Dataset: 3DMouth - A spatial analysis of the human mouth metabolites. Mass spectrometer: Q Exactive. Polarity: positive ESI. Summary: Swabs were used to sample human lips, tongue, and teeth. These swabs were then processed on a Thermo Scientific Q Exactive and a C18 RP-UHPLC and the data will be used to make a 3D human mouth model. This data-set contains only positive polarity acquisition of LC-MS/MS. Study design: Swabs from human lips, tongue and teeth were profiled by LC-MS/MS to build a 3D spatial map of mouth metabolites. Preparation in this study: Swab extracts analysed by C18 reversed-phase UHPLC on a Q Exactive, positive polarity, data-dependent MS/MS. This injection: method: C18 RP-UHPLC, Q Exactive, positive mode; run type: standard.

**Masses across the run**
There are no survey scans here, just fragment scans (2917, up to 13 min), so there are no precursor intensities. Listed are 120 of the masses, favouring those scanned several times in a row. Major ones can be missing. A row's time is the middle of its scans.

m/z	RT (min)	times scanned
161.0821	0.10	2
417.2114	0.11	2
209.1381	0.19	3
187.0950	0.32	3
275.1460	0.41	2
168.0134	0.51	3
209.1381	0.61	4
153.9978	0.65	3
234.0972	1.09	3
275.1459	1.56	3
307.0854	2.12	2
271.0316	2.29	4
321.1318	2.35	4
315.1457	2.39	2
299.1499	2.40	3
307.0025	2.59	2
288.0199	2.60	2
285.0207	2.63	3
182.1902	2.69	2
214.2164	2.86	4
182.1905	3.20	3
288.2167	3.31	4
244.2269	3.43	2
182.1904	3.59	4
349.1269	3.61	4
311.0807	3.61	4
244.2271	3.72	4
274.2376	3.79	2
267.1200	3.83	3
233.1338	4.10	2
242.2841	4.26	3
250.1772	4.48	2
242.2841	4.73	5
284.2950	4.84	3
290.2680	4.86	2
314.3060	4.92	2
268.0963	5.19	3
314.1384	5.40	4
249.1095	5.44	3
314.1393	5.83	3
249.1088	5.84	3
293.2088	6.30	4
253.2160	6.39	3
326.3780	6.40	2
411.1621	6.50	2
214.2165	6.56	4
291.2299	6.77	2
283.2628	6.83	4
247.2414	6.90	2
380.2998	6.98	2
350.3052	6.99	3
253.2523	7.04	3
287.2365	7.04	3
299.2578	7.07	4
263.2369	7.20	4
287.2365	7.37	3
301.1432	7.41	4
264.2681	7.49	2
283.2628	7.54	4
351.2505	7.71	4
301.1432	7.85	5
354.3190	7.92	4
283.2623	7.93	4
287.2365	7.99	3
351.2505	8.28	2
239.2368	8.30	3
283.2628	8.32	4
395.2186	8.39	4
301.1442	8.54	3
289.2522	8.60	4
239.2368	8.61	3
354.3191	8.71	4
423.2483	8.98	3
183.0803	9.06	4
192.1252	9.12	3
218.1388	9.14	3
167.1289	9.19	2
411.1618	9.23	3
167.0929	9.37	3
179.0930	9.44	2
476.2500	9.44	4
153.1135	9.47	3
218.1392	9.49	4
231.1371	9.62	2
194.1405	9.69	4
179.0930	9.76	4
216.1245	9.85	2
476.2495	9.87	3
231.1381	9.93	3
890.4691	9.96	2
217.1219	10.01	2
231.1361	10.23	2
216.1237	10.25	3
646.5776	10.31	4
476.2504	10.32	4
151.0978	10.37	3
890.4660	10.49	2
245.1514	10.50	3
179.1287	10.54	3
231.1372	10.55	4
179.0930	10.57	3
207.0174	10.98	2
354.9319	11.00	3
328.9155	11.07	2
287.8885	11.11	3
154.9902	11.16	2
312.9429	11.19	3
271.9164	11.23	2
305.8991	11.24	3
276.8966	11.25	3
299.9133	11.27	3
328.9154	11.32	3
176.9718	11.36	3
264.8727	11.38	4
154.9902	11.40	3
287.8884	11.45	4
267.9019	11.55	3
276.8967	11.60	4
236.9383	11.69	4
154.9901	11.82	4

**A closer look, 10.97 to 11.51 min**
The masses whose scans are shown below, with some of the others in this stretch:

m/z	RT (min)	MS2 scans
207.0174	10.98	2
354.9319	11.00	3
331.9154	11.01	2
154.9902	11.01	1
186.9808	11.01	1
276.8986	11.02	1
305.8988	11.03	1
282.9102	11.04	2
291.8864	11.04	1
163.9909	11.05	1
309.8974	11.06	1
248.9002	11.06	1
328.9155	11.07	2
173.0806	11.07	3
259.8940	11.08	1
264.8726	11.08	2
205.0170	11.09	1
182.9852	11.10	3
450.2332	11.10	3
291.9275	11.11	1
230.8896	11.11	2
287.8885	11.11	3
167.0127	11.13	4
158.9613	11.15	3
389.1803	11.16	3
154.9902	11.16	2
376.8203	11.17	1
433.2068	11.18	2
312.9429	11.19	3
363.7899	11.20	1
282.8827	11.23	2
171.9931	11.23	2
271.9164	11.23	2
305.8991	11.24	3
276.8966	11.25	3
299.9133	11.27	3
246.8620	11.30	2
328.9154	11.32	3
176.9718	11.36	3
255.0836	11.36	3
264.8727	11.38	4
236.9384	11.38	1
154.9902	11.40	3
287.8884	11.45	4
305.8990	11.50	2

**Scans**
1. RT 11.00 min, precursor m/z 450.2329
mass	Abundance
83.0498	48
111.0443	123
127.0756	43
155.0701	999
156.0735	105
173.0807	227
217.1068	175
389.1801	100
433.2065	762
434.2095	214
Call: Likely 1,4,7,14,17,20-hexaoxacyclohexacosane-8,13,21,26-tetrone, O=C1CCCCC(=O)OCCOCCOC(=O)CCCCC(=O)OCCOCCO1 (C20H32O10, [M+NH4]+). Class: Carboxylic acids and derivatives.
Chance of each structure for C20H32O10 [M+NH4]+: 1,4,7,14,17,20-hexaoxacyclohexacosane-8,13,21,26-tetrone, O=C1CCCCC(=O)OCCOCCOC(=O)CCCCC(=O)OCCOCCO1, p=0.74 | something else, p=0.26
Peak assignments: 433.2065 C20H33O10+ loss of NH3 | 389.1801 C18H29O9+ loss of C2H7NO | 217.1068 C10H17O5+ | 173.0807 C8H13O4+ | 155.0701 C8H11O3+ | 127.0756 C7H11O2+ | 111.0443 C6H7O2+ | 83.0498 C5H7O+

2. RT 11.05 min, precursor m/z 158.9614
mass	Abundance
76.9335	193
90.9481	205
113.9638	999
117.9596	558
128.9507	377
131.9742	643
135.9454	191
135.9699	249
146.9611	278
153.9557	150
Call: Likely salt cluster ion.

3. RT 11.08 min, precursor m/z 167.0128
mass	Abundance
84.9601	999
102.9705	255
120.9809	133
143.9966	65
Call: Likely inorganic or metal-containing ion.

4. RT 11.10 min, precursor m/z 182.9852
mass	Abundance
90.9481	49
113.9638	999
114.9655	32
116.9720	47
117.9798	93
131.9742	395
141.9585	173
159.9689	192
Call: Likely inorganic or metal-containing ion.

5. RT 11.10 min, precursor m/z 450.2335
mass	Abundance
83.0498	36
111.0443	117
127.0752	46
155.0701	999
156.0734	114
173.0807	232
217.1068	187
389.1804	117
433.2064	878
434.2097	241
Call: Likely 1,4,7,14,17,20-hexaoxacyclohexacosane-8,13,21,26-tetrone, O=C1CCCCC(=O)OCCOCCOC(=O)CCCCC(=O)OCCOCCO1 (C20H32O10, [M+NH4]+). Class: Carboxylic acids and derivatives.
Chance of each structure for C20H32O10 [M+NH4]+: 1,4,7,14,17,20-hexaoxacyclohexacosane-8,13,21,26-tetrone, O=C1CCCCC(=O)OCCOCCOC(=O)CCCCC(=O)OCCOCCO1, p=0.74 | something else, p=0.26
Peak assignments: 433.2064 C20H33O10+ loss of NH3 | 389.1804 C18H29O9+ loss of C2H7NO | 217.1068 C10H17O5+ | 173.0807 C8H13O4+ | 155.0701 C8H11O3+ | 127.0752 C7H11O2+ | 111.0443 C6H7O2+

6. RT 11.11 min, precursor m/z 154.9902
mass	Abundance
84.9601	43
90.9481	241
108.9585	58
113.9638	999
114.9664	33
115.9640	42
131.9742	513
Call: Likely inorganic or metal-containing ion.

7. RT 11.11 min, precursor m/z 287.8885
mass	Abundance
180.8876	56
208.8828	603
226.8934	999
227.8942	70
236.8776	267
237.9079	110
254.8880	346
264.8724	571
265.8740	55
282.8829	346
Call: Likely inorganic or metal-containing ion.

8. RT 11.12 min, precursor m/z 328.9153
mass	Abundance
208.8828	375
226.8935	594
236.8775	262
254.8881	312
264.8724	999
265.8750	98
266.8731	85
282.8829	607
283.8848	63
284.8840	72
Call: Likely inorganic or metal-containing ion.

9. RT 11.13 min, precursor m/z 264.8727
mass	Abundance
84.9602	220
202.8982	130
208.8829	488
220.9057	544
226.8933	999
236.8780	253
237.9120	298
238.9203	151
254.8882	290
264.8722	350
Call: Likely inorganic or metal-containing ion.

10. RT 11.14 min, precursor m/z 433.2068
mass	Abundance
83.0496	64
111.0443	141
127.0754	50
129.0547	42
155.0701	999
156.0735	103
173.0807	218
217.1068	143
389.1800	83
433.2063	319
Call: [M+H]+ of C20H32O10; best candidate, uncertain: 1,4,7,14,17,20-hexaoxacyclohexacosane-8,13,21,26-tetrone, O=C1CCCCC(=O)OCCOCCOC(=O)CCCCC(=O)OCCOCCO1.
Chance of each structure for C20H32O10 [M+H]+: 1,4,7,14,17,20-hexaoxacyclohexacosane-8,13,21,26-tetrone, O=C1CCCCC(=O)OCCOCCOC(=O)CCCCC(=O)OCCOCCO1, p=0.67 | something else, p=0.33
Peak assignments: 433.2063 C20H33O10+ (precursor) | 389.1800 C18H29O9+ loss of C2H4O | 217.1068 C10H17O5+ | 173.0807 C8H13O4+ | 155.0701 C8H11O3+ | 129.0547 C6H9O3+ | 127.0754 C7H11O2+ | 111.0443 C6H7O2+ | 83.0496 C5H7O+

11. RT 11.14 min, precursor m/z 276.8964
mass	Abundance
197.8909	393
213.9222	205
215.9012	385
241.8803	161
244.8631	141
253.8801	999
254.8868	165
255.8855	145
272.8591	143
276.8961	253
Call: Likely inorganic or metal-containing ion.

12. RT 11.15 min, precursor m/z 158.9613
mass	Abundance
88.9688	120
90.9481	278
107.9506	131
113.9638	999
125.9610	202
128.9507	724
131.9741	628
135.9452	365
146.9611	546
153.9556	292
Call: Likely salt cluster ion.

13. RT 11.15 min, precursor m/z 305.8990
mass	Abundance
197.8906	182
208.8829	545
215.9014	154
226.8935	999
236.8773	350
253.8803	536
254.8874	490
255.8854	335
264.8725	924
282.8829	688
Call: Likely inorganic or metal-containing ion.

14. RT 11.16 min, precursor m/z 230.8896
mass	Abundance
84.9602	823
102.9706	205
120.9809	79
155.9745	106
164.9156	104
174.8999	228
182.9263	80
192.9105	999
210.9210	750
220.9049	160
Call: Likely inorganic or metal-containing ion.

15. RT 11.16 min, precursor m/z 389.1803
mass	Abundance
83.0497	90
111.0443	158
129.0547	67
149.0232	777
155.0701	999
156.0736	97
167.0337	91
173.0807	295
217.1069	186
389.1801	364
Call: [M+H]+ of C18H28O9; best candidate, uncertain: 1,4,7,14,17-pentaoxacyclotricosane-8,13,18,23-tetrone, O=C1CCCCC(=O)OCCOC(=O)CCCCC(=O)OCCOCCO1.
Chance of each structure for C18H28O9 [M+H]+: 1,4,7,14,17-pentaoxacyclotricosane-8,13,18,23-tetrone, O=C1CCCCC(=O)OCCOC(=O)CCCCC(=O)OCCOCCO1, p=0.65 | something else, p=0.35
Peak assignments: 389.1801 C18H29O9+ (precursor) | 217.1069 C10H17O5+ loss of C8H12O4 | 173.0807 C8H13O4+ | 167.0337 C8H7O4+ | 155.0701 C8H11O3+ | 149.0232 C8H5O3+ | 129.0547 C6H9O3+ | 111.0443 C6H7O2+ | 83.0497 C5H7O+

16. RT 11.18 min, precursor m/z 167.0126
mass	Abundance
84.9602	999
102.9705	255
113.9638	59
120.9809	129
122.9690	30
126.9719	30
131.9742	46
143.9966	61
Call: Likely inorganic or metal-containing ion.

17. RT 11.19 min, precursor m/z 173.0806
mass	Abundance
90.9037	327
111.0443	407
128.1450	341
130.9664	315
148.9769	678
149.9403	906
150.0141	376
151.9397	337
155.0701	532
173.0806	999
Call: The ion is C8H13O4+. Possibly formed in the source. Some main peaks are unassigned, so the spectrum may be mixed.

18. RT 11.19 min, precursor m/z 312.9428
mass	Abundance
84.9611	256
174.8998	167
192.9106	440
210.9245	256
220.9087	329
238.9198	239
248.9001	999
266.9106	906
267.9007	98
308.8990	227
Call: Likely inorganic or metal-containing ion.

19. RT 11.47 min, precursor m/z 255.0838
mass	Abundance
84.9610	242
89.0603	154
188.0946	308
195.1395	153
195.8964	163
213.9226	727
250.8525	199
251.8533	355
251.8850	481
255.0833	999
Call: Likely inorganic or metal-containing ion.

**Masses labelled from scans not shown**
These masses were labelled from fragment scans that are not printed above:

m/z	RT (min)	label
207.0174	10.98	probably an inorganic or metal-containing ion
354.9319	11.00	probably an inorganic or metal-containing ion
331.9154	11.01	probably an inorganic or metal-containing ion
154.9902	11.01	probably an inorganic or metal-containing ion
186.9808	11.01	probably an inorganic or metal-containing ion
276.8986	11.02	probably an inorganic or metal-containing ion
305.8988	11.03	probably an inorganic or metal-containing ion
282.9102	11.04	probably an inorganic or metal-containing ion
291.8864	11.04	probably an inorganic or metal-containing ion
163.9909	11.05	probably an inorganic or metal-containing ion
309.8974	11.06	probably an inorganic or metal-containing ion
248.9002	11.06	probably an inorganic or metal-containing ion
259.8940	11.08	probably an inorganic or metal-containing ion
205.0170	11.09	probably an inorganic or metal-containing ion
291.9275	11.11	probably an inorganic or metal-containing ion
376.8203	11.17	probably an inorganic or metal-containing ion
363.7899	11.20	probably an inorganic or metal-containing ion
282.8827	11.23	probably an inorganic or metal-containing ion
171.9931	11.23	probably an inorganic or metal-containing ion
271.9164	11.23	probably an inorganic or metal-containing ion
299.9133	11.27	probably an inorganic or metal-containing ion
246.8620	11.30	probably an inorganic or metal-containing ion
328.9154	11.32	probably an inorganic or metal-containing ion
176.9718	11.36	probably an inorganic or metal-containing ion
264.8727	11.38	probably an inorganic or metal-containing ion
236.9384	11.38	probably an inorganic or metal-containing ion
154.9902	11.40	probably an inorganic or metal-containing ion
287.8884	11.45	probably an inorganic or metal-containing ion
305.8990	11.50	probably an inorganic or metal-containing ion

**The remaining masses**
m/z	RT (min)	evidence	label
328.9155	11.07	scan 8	probably an inorganic or metal-containing ion
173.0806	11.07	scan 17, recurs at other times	probably C8H13O4+ (the spectrum may be mixed) (perhaps background, or a peak's tail)
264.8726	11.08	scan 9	probably an inorganic or metal-containing ion
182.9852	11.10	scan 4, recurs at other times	probably an inorganic or metal-containing ion (perhaps background, or a peak's tail)
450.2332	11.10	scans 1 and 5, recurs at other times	likely 1,4,7,14,17,20-hexaoxacyclohexacosane-8,13,21,26-tetrone, C20H32O10 [M+NH4]+, usually a lab contaminant (perhaps background, or a peak's tail)
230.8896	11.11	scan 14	probably an inorganic or metal-containing ion
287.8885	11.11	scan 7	probably an inorganic or metal-containing ion
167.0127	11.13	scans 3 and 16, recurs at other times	probably an inorganic or metal-containing ion (perhaps background, or a peak's tail)
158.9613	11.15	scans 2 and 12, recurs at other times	probably a salt cluster ion (perhaps background, or a peak's tail)
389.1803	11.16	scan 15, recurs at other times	tentatively 1,4,7,14,17-pentaoxacyclotricosane-8,13,18,23-tetrone, C18H28O9 [M+H]+, usually a lab contaminant (perhaps background, or a peak's tail)
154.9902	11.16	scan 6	probably an inorganic or metal-containing ion
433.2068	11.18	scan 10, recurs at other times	tentatively 1,4,7,14,17,20-hexaoxacyclohexacosane-8,13,21,26-tetrone, C20H32O10 [M+H]+, usually a lab contaminant (perhaps background, or a peak's tail)
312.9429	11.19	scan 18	probably an inorganic or metal-containing ion
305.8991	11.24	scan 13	probably an inorganic or metal-containing ion
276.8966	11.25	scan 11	probably an inorganic or metal-containing ion
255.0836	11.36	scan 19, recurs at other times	probably an inorganic or metal-containing ion (perhaps background, or a peak's tail)